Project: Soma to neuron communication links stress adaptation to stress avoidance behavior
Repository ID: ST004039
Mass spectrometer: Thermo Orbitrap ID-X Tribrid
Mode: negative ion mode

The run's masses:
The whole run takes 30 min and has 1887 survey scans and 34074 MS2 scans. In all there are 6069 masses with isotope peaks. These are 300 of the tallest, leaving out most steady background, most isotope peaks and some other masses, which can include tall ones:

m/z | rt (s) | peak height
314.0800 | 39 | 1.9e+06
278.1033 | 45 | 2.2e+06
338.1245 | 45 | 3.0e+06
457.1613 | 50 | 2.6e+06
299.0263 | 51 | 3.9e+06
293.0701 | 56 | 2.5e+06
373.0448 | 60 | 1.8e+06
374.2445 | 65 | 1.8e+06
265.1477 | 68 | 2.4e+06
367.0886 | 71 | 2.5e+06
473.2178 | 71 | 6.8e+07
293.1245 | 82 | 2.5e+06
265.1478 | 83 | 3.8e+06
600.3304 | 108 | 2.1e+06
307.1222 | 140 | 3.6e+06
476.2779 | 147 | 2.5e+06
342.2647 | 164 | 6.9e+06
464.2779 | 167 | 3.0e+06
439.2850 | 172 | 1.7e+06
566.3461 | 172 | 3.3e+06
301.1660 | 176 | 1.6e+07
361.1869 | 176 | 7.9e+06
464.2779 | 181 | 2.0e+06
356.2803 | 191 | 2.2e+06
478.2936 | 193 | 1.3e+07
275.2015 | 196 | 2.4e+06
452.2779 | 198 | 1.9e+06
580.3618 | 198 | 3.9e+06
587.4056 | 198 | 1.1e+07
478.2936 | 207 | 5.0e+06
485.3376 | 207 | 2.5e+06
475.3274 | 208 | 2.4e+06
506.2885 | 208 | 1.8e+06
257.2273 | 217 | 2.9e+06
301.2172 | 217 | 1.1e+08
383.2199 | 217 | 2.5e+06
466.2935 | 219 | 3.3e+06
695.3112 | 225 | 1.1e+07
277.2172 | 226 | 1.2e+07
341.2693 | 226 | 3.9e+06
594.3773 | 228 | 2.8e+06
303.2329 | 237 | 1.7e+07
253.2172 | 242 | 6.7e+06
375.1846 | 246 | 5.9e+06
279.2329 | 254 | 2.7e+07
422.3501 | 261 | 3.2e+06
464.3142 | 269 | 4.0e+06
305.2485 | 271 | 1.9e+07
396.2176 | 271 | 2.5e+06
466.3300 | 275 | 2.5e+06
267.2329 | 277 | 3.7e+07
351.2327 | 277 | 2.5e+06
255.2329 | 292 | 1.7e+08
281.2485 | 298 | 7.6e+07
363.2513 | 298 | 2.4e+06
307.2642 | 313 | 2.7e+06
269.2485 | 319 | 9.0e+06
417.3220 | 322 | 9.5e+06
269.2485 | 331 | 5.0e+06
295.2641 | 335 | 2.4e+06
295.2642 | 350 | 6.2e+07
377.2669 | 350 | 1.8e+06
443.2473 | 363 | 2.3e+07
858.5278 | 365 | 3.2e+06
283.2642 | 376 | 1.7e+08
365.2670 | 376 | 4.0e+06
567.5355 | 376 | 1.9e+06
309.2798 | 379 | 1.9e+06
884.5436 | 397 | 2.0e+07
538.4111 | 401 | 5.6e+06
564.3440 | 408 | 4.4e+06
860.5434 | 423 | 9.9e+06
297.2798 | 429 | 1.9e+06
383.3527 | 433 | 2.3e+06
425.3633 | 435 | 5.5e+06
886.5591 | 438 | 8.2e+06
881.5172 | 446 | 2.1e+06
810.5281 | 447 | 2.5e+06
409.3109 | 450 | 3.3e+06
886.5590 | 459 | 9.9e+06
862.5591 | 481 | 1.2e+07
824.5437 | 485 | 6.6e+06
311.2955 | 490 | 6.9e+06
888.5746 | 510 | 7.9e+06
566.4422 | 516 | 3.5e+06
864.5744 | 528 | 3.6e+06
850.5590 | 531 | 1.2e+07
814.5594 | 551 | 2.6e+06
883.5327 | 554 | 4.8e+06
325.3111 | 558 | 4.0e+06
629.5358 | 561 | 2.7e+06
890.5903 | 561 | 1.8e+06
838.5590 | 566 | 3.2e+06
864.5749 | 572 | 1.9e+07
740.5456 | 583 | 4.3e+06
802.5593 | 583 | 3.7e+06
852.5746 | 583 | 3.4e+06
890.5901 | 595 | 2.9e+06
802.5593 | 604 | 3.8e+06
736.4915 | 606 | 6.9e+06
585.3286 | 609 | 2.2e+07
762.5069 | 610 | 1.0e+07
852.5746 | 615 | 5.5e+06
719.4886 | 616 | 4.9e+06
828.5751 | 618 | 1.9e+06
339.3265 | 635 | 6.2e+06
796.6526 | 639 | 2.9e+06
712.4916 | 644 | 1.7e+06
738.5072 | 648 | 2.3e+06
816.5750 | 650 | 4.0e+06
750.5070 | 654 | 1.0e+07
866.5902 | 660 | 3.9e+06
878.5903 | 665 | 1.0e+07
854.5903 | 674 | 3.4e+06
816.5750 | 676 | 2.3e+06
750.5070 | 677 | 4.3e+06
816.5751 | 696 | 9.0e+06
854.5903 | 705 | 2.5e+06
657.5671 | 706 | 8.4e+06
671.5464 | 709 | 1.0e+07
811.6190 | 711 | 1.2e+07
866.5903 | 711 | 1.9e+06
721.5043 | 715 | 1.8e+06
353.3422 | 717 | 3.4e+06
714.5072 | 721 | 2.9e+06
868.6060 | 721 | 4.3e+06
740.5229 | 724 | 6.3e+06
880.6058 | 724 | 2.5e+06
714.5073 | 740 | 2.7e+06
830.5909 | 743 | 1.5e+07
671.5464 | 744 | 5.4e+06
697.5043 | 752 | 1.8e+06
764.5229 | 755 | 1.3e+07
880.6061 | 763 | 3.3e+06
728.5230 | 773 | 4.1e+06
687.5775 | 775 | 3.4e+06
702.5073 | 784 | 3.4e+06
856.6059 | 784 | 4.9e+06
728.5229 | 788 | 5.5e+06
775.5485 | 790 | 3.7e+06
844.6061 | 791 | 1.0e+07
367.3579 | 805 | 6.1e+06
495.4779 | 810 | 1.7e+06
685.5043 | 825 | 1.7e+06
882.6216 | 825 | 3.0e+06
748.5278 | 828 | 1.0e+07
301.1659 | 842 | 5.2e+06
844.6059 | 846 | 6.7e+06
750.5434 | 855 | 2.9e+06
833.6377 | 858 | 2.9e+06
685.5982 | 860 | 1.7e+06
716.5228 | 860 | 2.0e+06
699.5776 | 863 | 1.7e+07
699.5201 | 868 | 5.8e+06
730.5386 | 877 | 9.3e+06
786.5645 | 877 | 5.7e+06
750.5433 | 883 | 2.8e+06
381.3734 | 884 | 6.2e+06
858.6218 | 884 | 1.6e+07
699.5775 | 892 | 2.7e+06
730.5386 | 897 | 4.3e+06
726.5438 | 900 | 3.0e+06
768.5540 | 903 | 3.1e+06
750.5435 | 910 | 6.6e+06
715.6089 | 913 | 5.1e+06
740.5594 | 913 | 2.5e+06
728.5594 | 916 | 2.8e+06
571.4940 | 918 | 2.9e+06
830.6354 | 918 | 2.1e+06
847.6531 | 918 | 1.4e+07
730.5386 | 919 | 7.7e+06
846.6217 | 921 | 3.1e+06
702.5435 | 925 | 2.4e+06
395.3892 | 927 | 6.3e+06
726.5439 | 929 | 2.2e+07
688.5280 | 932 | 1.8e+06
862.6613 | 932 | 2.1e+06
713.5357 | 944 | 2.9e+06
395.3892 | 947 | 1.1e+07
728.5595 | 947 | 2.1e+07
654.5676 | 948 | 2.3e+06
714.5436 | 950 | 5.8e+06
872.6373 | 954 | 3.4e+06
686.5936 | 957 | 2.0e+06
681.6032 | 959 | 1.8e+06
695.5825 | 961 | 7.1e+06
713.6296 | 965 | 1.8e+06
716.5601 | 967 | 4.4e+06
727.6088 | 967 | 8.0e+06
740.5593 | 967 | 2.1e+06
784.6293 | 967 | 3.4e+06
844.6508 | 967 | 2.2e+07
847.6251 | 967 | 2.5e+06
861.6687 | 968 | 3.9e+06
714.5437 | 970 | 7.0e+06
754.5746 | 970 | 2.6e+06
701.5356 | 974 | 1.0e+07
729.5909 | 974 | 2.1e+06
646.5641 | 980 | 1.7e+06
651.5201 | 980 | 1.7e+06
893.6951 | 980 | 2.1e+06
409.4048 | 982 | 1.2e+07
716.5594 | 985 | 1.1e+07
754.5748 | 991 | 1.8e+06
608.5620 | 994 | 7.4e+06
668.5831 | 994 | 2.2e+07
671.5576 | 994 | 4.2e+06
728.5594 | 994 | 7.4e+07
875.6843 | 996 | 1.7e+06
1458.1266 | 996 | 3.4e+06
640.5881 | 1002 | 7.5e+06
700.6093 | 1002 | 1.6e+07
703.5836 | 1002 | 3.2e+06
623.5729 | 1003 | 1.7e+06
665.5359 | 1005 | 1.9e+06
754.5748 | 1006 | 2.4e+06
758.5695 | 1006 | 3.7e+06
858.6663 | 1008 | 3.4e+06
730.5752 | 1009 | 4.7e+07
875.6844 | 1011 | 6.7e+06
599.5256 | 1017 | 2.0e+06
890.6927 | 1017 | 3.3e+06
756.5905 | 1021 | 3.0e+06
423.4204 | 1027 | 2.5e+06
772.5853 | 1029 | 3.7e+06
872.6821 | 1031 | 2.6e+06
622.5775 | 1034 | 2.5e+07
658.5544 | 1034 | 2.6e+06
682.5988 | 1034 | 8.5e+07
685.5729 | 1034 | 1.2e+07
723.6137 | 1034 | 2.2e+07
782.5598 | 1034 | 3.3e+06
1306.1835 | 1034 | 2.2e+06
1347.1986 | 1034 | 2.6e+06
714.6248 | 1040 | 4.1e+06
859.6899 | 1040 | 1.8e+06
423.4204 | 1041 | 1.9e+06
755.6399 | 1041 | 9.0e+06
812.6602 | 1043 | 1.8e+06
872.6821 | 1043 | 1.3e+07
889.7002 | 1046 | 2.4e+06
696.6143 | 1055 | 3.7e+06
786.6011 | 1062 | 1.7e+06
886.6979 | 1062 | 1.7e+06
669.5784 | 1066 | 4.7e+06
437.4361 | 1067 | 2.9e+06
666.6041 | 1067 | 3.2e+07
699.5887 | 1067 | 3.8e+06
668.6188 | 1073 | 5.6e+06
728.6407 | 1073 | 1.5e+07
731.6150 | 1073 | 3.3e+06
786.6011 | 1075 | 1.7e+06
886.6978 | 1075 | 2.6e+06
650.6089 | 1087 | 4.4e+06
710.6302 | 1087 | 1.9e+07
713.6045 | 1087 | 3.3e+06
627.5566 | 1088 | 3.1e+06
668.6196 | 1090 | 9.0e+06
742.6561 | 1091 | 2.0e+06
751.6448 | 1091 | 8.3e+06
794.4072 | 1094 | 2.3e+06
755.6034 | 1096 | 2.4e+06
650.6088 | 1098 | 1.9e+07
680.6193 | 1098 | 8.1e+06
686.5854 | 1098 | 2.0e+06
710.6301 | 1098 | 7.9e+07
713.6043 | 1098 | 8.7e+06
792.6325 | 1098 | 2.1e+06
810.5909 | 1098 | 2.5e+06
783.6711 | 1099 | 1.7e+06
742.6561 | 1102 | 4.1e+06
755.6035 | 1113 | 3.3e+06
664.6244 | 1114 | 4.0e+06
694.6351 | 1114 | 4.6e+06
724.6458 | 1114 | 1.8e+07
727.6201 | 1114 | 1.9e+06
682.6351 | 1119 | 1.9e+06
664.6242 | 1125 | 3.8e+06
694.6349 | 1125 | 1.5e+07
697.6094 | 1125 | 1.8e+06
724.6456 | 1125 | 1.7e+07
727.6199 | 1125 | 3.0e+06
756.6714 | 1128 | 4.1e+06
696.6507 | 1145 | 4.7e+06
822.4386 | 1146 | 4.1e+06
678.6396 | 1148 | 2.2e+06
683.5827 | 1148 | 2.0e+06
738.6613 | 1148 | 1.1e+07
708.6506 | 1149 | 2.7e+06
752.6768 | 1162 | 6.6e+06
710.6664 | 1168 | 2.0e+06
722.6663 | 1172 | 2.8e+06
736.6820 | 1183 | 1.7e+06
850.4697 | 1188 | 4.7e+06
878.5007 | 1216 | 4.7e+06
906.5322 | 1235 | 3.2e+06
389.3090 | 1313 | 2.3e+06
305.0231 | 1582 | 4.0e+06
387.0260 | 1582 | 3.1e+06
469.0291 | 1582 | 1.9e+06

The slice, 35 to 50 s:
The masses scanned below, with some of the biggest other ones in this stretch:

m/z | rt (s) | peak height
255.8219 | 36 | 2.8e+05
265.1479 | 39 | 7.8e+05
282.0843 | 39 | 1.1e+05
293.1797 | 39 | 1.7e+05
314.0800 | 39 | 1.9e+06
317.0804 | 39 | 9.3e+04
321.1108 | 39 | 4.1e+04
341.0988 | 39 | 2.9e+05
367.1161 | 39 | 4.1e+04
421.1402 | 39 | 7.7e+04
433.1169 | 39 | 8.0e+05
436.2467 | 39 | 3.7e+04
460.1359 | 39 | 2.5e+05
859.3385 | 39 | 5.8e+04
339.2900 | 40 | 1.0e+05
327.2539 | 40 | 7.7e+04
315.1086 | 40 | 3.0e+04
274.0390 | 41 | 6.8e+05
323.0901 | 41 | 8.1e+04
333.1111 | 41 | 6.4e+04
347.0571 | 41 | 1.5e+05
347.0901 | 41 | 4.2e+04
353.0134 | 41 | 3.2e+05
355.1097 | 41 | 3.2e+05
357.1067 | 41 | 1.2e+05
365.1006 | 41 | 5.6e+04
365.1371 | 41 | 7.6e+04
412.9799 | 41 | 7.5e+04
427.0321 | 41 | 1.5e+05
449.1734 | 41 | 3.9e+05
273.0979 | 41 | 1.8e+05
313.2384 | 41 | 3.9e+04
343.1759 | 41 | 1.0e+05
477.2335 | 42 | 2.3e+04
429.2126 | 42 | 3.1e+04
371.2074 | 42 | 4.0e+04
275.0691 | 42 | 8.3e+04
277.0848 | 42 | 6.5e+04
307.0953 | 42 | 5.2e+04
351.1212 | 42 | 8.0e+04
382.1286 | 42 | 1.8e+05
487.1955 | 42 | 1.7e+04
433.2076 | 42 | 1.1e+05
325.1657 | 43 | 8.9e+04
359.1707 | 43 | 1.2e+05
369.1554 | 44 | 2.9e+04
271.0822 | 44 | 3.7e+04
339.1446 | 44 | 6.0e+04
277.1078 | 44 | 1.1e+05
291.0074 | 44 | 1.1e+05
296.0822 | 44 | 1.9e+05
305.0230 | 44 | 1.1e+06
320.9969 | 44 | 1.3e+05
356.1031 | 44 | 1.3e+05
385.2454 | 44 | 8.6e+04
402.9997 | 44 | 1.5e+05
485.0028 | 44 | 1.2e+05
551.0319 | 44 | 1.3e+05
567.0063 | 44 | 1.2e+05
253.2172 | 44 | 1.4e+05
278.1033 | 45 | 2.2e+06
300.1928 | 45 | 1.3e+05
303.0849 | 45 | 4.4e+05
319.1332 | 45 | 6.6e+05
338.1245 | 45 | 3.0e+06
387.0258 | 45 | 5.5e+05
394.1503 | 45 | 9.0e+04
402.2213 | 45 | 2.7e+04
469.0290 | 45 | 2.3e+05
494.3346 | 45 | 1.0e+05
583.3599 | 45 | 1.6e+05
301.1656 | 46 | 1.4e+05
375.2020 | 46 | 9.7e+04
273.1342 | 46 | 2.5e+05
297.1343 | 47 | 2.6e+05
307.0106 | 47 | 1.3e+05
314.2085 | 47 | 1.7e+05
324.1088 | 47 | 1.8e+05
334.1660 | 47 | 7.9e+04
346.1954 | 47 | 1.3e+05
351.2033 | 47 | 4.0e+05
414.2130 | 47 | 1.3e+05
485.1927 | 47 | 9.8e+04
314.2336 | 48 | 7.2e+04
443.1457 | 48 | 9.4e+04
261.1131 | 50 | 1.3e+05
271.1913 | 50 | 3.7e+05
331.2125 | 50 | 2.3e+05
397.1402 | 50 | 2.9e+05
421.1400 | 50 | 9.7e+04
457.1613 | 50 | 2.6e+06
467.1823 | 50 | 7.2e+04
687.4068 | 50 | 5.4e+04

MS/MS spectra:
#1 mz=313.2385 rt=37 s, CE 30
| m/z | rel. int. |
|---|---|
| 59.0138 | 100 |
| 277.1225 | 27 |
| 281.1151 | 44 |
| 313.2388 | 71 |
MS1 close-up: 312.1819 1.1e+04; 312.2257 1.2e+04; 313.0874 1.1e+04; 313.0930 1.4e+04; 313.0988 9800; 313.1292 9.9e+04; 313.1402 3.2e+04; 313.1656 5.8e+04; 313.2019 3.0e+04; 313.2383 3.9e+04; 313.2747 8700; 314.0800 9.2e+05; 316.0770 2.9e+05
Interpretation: Tentative composition C18H33O4-. The spectrum may be mixed.
Peaks: 313.2388 = C18H33O4- (precursor); 59.0138 = C2H3O2-

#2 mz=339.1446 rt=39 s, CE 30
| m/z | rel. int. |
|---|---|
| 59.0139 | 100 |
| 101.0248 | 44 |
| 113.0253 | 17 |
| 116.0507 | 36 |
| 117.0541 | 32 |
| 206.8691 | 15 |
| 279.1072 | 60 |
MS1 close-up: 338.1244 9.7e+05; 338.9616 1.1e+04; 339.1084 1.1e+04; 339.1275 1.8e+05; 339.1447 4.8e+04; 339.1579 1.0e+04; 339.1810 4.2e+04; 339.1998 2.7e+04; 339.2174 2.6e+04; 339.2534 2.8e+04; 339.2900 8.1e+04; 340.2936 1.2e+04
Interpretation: Tentative composition C17H23O7-. A better scan would help confirm this. The spectrum may be mixed.
Peaks: 113.0253 = C5H5O3-; 101.0248 = C4H5O3-; 59.0139 = C2H3O2-

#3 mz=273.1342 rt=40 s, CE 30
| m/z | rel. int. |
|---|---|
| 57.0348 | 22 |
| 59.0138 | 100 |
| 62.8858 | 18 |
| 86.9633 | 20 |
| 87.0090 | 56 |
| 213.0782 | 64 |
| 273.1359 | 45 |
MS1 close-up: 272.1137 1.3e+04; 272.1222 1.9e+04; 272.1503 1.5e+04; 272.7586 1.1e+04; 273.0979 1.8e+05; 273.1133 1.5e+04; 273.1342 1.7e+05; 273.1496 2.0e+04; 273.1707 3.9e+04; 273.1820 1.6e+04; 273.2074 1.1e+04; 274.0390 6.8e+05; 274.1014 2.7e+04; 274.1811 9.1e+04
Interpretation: Composition C13H21O6-; not identified further.
Peaks: 273.1359 = C13H21O6- (precursor); 87.0090 = C3H3O3- loss of C10H18O3; 59.0138 = C2H3O2-; 57.0348 = C3H5O-

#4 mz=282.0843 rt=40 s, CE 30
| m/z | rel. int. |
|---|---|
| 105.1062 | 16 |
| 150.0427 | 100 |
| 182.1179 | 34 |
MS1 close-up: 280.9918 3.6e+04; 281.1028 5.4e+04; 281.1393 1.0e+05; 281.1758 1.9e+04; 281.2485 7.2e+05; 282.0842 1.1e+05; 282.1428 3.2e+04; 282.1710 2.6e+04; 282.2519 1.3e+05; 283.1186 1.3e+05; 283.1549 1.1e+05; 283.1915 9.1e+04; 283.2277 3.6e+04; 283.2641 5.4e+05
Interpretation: C10H12N5O5-; most likely C10H13N5O5 as [M-H]-. No structure assigned. A better scan would help confirm this. The spectrum may be mixed.
Peaks: 150.0427 = C5H4N5O- loss of C5H8O4
Structure candidates for C10H13N5O5 [M-H]-, most likely first: Guanosine, Nc1nc2c(ncn2C2OC(CO)C(O)C2O)c(=O)[nH]1 0.11; Crotonoside, Nc1nc(O)nc2c1ncn2C1OC(CO)C(O)C1O 0.06; 9-pentofuranosyl-9H-purin-6-amine 1-oxide, N=c1c2ncn(C3OC(CO)C(O)C3O)c2ncn1O 0.04; something else 0.79

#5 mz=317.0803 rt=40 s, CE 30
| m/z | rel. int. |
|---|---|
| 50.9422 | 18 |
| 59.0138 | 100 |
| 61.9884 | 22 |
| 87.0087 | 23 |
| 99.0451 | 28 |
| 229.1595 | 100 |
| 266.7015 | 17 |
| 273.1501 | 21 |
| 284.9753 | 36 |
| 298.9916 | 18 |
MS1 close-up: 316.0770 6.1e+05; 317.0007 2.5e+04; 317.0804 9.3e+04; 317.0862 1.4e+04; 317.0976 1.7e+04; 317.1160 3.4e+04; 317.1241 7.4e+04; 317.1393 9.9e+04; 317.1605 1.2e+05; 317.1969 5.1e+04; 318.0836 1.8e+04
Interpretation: Unknown. The spectrum may be mixed.

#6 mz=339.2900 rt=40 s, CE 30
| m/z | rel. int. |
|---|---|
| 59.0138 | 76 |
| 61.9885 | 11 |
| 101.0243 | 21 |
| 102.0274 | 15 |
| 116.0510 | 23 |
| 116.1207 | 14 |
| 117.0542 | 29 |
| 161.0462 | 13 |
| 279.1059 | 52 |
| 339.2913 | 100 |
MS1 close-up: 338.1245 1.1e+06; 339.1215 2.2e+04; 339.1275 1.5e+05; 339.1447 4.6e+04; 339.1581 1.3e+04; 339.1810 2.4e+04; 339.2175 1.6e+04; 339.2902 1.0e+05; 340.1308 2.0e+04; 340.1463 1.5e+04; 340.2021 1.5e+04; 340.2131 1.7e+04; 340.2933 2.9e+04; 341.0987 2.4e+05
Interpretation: Tentative composition C21H39O3-. A better scan would help confirm this. The spectrum may be mixed.

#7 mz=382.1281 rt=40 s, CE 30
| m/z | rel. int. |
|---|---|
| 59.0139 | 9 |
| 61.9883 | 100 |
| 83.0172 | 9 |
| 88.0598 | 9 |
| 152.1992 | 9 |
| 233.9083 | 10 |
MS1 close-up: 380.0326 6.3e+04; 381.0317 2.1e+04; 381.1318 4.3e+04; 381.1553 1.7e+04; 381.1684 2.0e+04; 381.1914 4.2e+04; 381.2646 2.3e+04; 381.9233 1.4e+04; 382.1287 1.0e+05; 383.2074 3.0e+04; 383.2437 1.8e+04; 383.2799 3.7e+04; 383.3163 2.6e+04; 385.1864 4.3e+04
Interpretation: Tentative formulas, best first: C21H20NO6- 0.10.

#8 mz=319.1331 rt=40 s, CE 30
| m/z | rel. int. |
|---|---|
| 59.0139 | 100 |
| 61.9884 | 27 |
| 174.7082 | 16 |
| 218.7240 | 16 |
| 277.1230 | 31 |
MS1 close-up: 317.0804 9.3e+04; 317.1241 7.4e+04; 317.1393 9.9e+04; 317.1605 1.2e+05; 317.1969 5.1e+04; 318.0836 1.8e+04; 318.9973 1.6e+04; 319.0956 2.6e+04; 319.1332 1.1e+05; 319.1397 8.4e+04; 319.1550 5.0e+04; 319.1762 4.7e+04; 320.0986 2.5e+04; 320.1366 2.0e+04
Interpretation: Composition C13H23N2O5S-; not identified further. Likely class: Carboxylic acids and derivatives. A better scan would help confirm this. The spectrum may be mixed.
Peaks: 277.1230 = C11H21N2O4S- loss of C2H2O; 59.0139 = C2H3O2-

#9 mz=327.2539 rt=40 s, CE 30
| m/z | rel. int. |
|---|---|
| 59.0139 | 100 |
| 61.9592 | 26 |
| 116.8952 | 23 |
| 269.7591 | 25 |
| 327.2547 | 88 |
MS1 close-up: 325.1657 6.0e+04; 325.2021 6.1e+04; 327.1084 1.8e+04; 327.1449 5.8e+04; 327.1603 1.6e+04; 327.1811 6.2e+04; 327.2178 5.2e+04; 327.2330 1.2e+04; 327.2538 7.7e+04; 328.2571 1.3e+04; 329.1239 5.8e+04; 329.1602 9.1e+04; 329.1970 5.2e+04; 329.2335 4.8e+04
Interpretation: Composition C19H35O4-; not identified further.
Peaks: 327.2547 = C19H35O4- (precursor); 59.0139 = C2H3O2-

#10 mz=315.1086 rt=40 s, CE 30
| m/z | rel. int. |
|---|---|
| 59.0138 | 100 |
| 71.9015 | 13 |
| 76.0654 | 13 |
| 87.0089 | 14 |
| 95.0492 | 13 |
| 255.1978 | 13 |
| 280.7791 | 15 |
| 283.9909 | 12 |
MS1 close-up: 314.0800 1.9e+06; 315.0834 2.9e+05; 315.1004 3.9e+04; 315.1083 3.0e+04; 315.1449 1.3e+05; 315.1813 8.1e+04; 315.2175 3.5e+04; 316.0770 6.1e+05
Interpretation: Tentative formulas, best first: C14H19O8- 0.14. The spectrum may be mixed.

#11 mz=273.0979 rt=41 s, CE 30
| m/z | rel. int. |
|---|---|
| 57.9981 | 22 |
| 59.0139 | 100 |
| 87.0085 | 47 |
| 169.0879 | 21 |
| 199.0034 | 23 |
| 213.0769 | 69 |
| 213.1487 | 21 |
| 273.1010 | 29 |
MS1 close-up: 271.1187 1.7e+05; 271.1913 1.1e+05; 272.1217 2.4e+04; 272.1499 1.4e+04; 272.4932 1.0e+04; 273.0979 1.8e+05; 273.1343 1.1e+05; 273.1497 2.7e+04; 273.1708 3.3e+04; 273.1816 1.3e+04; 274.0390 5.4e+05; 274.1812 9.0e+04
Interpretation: Composition C12H17O7-; not identified further.
Peaks: 273.1010 = C12H17O7- (precursor); 213.0769 = C10H13O5- loss of C2H4O2; 169.0879 = C9H13O3- loss of C3H4O4; 87.0085 = C3H3O3- loss of C9H14O4; 59.0139 = C2H3O2-

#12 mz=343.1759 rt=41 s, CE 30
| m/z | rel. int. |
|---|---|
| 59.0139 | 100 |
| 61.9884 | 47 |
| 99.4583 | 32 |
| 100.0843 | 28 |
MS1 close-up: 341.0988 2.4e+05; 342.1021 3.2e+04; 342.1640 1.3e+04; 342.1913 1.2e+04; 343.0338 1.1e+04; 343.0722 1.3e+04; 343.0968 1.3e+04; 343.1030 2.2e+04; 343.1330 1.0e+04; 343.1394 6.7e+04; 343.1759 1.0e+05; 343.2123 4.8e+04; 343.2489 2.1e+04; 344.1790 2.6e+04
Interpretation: Composition C17H27O7-; not identified further. Some main peaks are unassigned, so the spectrum may be mixed. The spectrum may be mixed.

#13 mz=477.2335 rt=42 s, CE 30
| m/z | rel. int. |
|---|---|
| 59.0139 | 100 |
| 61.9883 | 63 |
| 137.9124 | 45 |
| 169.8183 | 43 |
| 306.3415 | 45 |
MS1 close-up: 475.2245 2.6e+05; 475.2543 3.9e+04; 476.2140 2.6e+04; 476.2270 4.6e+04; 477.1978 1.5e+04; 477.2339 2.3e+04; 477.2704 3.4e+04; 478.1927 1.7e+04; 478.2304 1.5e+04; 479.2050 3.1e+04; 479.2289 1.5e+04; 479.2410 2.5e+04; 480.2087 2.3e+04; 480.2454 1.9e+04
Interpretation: Tentative composition C22H37O11-. Some main peaks are unassigned, so the spectrum may be mixed. The spectrum may be mixed.

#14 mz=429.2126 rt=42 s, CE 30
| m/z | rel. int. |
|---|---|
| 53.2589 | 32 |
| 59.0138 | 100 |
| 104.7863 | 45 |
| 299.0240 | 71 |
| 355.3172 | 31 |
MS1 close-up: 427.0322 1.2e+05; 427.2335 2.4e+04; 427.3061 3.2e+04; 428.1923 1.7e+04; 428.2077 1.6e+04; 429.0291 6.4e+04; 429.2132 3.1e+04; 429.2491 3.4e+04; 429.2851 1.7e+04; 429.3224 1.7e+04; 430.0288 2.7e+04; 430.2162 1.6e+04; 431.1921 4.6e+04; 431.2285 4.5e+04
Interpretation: Tentative composition C21H33O9-. Another ion of the same compound would help confirm this. Some main peaks are unassigned, so the spectrum may be mixed. The spectrum may be mixed.

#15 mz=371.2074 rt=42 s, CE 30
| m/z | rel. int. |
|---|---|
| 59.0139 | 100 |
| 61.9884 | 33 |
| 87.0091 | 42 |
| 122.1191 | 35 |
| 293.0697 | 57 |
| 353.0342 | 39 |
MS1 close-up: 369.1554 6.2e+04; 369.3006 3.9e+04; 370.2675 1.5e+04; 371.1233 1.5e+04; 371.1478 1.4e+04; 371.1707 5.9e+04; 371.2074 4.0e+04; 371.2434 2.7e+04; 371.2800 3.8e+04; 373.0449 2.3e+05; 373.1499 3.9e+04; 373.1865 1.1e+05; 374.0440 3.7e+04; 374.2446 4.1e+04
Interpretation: Tentative composition C19H31O7-. A better scan would help confirm this. Some main peaks are unassigned, so the spectrum may be mixed. The spectrum may be mixed.

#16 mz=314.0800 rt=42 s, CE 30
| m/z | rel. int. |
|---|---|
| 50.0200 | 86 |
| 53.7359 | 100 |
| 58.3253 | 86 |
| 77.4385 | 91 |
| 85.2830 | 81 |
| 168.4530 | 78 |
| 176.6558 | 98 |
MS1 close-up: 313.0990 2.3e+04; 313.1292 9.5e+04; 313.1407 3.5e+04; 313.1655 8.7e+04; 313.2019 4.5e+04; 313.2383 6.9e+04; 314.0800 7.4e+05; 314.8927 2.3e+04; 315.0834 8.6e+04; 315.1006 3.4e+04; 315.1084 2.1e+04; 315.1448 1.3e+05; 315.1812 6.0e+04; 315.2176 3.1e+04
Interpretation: Tentative composition C14H17ClNO5-. Another ion of the same compound would help confirm this. Some main peaks are unassigned, so the spectrum may be mixed.

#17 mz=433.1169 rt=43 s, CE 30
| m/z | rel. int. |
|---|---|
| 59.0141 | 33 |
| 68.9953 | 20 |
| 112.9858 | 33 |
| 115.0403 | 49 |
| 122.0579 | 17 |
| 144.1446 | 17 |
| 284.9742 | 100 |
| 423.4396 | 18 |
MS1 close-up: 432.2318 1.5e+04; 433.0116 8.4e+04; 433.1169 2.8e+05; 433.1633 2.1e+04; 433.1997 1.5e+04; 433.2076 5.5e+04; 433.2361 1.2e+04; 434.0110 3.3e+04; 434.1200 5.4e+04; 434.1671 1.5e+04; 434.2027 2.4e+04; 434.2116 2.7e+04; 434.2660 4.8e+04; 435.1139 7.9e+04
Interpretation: Unknown.

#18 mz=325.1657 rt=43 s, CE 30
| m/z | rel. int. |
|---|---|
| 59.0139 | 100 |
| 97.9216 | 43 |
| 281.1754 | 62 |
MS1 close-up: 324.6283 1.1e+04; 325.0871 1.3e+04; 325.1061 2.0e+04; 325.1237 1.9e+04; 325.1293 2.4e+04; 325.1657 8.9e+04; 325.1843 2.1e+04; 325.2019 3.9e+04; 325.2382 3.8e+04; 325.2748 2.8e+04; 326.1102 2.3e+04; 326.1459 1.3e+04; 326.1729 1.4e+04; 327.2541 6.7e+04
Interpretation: Tentative composition C17H25O6-. The spectrum may be mixed.
Peaks: 281.1754 = C16H25O4- loss of CO2; 59.0139 = C2H3O2-

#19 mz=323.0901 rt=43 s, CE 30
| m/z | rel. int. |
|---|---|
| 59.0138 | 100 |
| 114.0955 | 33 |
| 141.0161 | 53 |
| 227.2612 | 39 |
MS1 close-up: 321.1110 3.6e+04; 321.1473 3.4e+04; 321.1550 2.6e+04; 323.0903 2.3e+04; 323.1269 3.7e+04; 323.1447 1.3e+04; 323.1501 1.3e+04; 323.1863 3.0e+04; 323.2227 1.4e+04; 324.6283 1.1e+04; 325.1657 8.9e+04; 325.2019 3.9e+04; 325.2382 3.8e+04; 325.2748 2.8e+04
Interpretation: Tentative composition C13H20ClO7-. Another ion of the same compound would help confirm this. Some main peaks are unassigned, so the spectrum may be mixed. The spectrum may be mixed.

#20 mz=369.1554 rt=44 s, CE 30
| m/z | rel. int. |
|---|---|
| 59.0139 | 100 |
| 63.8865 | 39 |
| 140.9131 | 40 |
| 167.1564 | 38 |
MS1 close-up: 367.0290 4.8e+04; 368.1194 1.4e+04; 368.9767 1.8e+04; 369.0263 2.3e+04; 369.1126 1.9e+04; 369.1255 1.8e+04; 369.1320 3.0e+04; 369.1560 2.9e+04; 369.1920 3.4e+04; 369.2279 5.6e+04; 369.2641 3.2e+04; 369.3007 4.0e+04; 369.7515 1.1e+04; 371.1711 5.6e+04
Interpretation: Tentative composition C18H25O8-. Another ion of the same compound would help confirm this. Some main peaks are unassigned, so the spectrum may be mixed. The spectrum may be mixed.

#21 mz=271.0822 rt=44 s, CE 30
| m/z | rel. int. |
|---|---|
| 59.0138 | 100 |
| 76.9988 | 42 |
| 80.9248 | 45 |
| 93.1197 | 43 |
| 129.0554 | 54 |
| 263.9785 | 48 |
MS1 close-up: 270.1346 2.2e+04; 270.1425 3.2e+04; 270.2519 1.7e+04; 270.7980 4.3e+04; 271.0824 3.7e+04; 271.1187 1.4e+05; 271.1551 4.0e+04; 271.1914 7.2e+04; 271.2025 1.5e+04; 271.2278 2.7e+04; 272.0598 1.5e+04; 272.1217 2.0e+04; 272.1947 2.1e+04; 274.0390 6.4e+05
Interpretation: Composition C12H15O7-; not identified further. A better scan would help confirm this. The spectrum may be mixed.

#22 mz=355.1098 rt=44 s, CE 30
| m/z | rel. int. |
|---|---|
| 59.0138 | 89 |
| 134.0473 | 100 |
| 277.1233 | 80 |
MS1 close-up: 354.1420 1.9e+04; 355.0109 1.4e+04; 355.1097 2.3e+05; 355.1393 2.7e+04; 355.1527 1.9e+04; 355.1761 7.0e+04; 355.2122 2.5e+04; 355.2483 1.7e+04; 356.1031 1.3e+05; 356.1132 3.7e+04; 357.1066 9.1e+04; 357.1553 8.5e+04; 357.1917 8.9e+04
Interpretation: C13H24ClN2O5S-; most likely C13H24N2O5S as [M+Cl]-. No structure assigned. Likely class: Carboxylic acids and derivatives. Another ion of the same compound would help confirm this.
Peaks: 277.1233 = C11H21N2O4S- loss of C2H3ClO; 59.0138 = C2H3O2-

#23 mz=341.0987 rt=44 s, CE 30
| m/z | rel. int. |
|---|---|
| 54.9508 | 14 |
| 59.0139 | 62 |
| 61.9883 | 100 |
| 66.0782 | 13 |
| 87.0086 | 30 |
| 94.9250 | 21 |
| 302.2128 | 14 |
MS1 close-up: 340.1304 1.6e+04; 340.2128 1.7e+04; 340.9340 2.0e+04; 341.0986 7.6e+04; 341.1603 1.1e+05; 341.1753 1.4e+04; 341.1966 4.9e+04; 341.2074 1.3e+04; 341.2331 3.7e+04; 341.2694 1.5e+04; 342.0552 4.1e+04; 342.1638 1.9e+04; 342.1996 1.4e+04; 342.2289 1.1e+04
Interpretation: Tentative composition C14H17N2O8-. A better scan would help confirm this. The spectrum may be mixed.
Peaks: 87.0086 = C3H3O3-; 59.0139 = C2H3O2-

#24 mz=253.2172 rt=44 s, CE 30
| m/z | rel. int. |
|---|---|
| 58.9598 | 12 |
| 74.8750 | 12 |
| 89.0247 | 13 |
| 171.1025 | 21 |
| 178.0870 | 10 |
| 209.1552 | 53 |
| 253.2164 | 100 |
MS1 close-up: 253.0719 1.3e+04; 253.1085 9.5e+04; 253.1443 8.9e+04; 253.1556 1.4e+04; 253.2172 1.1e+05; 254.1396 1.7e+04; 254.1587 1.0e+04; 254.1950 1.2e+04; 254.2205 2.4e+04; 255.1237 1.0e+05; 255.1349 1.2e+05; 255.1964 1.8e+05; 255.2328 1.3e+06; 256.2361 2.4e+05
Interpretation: Tentative composition C16H29O2-. The spectrum may be mixed.

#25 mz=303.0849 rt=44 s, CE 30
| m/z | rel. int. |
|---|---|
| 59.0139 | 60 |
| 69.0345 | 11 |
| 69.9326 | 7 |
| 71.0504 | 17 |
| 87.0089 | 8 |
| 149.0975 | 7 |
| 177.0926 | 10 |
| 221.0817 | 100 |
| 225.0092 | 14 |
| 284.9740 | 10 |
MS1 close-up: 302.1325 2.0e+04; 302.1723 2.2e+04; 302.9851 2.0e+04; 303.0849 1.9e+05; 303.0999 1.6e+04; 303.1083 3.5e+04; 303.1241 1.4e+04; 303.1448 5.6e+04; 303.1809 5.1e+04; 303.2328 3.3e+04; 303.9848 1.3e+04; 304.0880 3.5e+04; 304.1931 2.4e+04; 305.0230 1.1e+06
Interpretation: Unassigned. The spectrum may be mixed.

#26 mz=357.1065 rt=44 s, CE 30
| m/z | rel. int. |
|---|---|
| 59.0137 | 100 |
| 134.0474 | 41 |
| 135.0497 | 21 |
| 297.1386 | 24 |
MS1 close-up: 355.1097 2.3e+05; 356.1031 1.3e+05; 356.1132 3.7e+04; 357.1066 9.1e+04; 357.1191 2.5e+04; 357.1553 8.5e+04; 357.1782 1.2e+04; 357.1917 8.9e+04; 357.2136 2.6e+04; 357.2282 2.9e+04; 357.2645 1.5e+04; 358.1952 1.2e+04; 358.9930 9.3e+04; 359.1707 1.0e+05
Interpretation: Likely 5'-methylthioadenosine, CSCC1OC(n2cnc3c(N)ncnc32)C(O)C1O (C11H15N5O3S, [M+CH3COO]-). What was isolated is the M+1 isotope of that ion. The spectrum may be mixed.

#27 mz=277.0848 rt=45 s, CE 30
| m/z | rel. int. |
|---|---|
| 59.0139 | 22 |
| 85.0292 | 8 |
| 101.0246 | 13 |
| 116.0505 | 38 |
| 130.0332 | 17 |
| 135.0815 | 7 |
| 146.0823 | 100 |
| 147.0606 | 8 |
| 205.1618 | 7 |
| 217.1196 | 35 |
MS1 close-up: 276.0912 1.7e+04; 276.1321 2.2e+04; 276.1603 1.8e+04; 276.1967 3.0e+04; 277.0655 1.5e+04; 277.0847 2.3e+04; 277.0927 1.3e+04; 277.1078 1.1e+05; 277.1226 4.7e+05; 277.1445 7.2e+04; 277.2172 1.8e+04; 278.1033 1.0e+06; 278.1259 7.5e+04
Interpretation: Unknown. The spectrum may be mixed.

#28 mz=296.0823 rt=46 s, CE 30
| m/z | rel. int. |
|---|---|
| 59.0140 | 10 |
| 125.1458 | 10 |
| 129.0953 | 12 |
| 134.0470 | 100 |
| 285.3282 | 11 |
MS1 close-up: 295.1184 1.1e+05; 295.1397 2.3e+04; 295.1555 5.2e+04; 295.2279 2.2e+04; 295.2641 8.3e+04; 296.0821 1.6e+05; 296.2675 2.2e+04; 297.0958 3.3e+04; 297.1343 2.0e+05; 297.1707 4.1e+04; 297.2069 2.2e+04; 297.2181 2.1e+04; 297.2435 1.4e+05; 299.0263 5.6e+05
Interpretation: C11H14N5O3S-; most likely C11H15N5O3S as [M-H]-. No structure assigned. A better scan would help confirm this.
Peaks: 134.0470 = C5H4N5- loss of C6H10O3S; 59.0140 = C2H3O2-
Structure candidates for C11H15N5O3S [M-H]-, most likely first: 5'-methylthioadenosine, CSCC1OC(n2cnc3c(N)ncnc32)C(O)C1O 0.23; something else 0.77

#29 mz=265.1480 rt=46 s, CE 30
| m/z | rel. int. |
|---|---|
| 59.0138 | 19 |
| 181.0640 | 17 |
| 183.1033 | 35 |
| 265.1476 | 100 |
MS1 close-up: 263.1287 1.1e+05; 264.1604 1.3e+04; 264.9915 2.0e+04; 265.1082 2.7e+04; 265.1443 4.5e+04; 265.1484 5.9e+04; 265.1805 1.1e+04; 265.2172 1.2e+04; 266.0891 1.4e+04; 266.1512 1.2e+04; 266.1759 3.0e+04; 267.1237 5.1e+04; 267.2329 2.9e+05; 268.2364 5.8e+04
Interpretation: Tentative composition C12H25O4S-. Likely class: Organic sulfuric acids and derivatives. A better scan would help confirm this. The spectrum may be mixed.
Peaks: 265.1476 = C12H25O4S- (precursor); 183.1033 = C10H15O3-; 59.0138 = C2H3O2-
Structure candidates for C12H26O4S [M-H]-, most likely first: Dodecyl sulfate, CCCCCCCCCCCCOS(=O)(=O)O 0.11; something else 0.89

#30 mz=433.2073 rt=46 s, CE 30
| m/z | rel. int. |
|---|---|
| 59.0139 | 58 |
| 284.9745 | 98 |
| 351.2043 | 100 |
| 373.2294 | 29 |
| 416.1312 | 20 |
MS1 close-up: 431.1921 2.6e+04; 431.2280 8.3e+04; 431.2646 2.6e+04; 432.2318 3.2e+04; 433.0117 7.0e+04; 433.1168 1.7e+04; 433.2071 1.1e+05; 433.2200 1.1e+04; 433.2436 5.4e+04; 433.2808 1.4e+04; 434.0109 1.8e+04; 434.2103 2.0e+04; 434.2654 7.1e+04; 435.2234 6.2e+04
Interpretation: Tentative composition C20H33O10-. A better scan would help confirm this. The spectrum may be mixed.

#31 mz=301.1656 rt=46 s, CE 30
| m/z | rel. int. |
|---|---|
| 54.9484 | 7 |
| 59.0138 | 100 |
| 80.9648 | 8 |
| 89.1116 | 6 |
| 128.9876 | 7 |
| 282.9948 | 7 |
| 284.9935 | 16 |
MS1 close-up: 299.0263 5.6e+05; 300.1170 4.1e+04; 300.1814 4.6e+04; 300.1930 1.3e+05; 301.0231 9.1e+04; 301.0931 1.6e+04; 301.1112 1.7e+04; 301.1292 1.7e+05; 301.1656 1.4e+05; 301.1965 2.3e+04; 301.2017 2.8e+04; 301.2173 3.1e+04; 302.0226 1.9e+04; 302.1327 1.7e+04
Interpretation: Composition C15H25O6-; not identified further. A better scan would help confirm this. The spectrum may be mixed.
Peaks: 59.0138 = C2H3O2-

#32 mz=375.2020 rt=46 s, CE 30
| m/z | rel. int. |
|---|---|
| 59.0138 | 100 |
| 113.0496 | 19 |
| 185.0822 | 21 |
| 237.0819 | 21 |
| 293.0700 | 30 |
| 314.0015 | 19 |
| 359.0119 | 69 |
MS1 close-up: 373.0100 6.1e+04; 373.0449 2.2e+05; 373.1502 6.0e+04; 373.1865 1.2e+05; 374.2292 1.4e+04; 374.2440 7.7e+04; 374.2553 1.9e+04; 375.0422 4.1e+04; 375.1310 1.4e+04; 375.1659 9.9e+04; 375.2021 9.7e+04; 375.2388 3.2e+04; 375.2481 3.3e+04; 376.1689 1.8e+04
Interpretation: Composition C18H31O8-; not identified further. A better scan would help confirm this. The spectrum may be mixed.

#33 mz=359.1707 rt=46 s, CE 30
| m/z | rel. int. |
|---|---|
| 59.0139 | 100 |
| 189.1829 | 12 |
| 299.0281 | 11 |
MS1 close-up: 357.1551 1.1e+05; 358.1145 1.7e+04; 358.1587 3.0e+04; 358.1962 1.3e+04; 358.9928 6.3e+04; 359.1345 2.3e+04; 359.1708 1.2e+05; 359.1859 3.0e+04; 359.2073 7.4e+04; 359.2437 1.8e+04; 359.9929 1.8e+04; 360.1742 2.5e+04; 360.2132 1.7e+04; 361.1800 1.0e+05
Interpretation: Tentative composition C17H27O8-. The spectrum may be mixed.
Peaks: 59.0139 = C2H3O2-

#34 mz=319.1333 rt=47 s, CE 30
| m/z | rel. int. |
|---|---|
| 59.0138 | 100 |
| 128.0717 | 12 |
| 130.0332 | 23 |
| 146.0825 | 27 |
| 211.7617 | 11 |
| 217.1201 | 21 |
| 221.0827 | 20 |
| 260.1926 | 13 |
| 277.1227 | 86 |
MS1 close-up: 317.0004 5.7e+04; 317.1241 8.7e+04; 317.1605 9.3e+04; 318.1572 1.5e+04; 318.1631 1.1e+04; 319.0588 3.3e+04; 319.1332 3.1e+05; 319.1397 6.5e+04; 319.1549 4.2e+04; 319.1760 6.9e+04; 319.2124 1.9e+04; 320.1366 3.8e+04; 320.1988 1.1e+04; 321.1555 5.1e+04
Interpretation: C13H23N2O5S-; most likely C13H24N2O5S as [M-H]-. No structure assigned. Likely class: Carboxylic acids and derivatives. A better scan would help confirm this.
Peaks: 277.1227 = C11H21N2O4S- loss of C2H2O; 221.0827 = C12H13O4-; 217.1201 = C9H17N2O4- loss of C4H6OS; 146.0825 = C6H12NO3- loss of C7H11NO2S; 130.0332 = C5H8NOS- loss of C8H15NO4; 128.0717 = C6H10NO2- loss of C7H13NO3S; 59.0138 = C2H3O2-
Structure candidates for C13H24N2O5S [M-H]-, most likely first: CC(=O)OC(C(=O)NCCC(=O)NCCS)C(C)(C)CO (in silico) 0.08; CC(=O)OCC(C)(C)C(O)C(=O)NCCC(=O)NCCS 0.04; something else 0.88

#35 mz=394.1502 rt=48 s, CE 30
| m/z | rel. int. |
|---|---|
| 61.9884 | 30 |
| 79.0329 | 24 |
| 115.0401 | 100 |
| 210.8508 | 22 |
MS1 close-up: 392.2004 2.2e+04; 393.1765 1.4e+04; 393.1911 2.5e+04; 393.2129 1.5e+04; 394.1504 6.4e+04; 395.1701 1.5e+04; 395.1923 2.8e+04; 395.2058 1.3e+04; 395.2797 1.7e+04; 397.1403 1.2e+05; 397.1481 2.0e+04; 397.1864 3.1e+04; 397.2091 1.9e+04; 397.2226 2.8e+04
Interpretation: Composition C19H24NO8-; not identified further.
Peaks: 115.0401 = C5H7O3-

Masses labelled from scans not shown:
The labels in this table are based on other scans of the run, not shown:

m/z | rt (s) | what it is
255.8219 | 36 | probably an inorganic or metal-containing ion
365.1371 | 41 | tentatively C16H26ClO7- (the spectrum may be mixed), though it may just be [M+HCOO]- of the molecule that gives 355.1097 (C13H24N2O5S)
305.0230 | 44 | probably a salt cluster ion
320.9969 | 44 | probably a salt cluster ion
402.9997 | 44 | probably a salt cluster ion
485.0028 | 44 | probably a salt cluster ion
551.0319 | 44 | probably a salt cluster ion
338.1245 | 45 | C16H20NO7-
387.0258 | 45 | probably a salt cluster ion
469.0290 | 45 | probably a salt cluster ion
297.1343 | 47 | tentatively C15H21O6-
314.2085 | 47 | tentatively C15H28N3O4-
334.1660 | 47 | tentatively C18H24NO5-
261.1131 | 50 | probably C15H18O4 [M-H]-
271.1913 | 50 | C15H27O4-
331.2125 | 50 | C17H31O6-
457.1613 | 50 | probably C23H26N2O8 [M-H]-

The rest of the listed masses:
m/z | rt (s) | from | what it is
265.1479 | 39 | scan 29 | tentatively C12H25O4S- (the spectrum may be mixed)
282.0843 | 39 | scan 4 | probably C10H13N5O5 [M-H]- (the spectrum may be mixed)
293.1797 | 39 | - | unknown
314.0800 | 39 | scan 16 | tentatively C14H17ClNO5- (the spectrum may be mixed)
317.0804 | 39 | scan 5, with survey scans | probably an isotope peak of 314.0800
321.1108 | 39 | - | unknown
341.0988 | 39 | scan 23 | tentatively C14H17N2O8- (the spectrum may be mixed)
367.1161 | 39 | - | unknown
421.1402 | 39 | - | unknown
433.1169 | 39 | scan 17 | unknown
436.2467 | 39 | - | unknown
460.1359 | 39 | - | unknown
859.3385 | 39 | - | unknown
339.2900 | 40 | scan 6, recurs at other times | tentatively C21H39O3- (the spectrum may be mixed) (perhaps background, or a peak's tail)
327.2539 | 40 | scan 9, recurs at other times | C19H35O4- (perhaps background, or a peak's tail)
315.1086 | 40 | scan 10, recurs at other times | unknown (perhaps background, or a peak's tail)
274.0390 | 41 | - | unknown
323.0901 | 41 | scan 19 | tentatively C13H20ClO7- (the spectrum may be mixed)
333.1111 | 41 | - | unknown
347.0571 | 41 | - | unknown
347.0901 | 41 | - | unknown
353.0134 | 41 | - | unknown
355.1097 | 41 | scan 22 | probably C13H24N2O5S [M+Cl]-
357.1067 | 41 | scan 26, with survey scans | probably an isotope peak of 355.1097
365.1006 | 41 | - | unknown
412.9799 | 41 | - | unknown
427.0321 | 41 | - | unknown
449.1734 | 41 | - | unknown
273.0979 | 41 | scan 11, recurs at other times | C12H17O7- (perhaps background, or a peak's tail)
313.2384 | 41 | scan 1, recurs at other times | tentatively C18H33O4- (the spectrum may be mixed) (perhaps background, or a peak's tail)
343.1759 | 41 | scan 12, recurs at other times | probably C17H27O7- (the spectrum may be mixed) (perhaps background, or a peak's tail)
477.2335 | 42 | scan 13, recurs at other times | tentatively C22H37O11- (the spectrum may be mixed) (perhaps background, or a peak's tail)
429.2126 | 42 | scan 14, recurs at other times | tentatively C21H33O9- (the spectrum may be mixed) (perhaps background, or a peak's tail)
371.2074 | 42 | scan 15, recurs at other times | tentatively C19H31O7- (the spectrum may be mixed) (perhaps background, or a peak's tail)
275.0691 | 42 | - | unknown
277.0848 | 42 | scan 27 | unknown
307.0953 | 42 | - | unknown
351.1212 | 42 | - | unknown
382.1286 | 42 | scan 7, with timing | probably [M+NO3]- of the molecule that gives 355.1097 (C13H24N2O5S)
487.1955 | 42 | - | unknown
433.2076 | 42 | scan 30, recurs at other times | tentatively C20H33O10- (the spectrum may be mixed) (perhaps background, or a peak's tail)
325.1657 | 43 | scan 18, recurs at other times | tentatively C17H25O6- (the spectrum may be mixed) (perhaps background, or a peak's tail)
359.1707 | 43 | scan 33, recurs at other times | tentatively C17H27O8- (the spectrum may be mixed) (perhaps background, or a peak's tail)
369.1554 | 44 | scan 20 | tentatively C18H25O8- (the spectrum may be mixed)
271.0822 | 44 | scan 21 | probably C12H15O7- (the spectrum may be mixed)
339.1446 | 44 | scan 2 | tentatively C17H23O7- (the spectrum may be mixed)
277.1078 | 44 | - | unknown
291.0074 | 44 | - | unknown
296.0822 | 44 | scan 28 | probably C11H15N5O3S [M-H]-
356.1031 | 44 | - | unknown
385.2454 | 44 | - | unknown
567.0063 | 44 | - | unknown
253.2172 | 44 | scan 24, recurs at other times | tentatively C16H29O2- (the spectrum may be mixed) (perhaps background, or a peak's tail)
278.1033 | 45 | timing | probably [M-H]- of the molecule that gives 338.1245 (C14H17NO5)
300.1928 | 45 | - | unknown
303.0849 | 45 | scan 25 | unknown
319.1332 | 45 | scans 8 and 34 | probably C13H24N2O5S [M-H]-
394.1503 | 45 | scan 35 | C19H24NO8-
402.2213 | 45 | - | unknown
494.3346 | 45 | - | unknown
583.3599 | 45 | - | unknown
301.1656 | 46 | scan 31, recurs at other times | probably C15H25O6- (the spectrum may be mixed) (perhaps background, or a peak's tail)
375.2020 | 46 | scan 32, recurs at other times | probably C18H31O8- (the spectrum may be mixed) (perhaps background, or a peak's tail)
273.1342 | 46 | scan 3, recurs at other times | C13H21O6- (perhaps background, or a peak's tail)
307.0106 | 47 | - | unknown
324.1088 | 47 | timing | probably [M+HCOO]- of the molecule that gives 338.1245 (C14H17NO5)
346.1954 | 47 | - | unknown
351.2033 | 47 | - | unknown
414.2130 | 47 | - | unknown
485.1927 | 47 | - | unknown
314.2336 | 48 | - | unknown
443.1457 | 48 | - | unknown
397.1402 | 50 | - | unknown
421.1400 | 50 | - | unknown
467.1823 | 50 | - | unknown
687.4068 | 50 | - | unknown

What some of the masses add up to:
- At 41 s, 2 masses probably come from one molecule, C13H24N2O5S: 355.1097 [M+Cl]- and 382.1286 [M+NO3]-.
- At 45 s, 3 masses probably come from one molecule, C14H17NO5: 338.1245 [M+CH3COO]-, 278.1033 [M-H]- and 324.1088 [M+HCOO]-.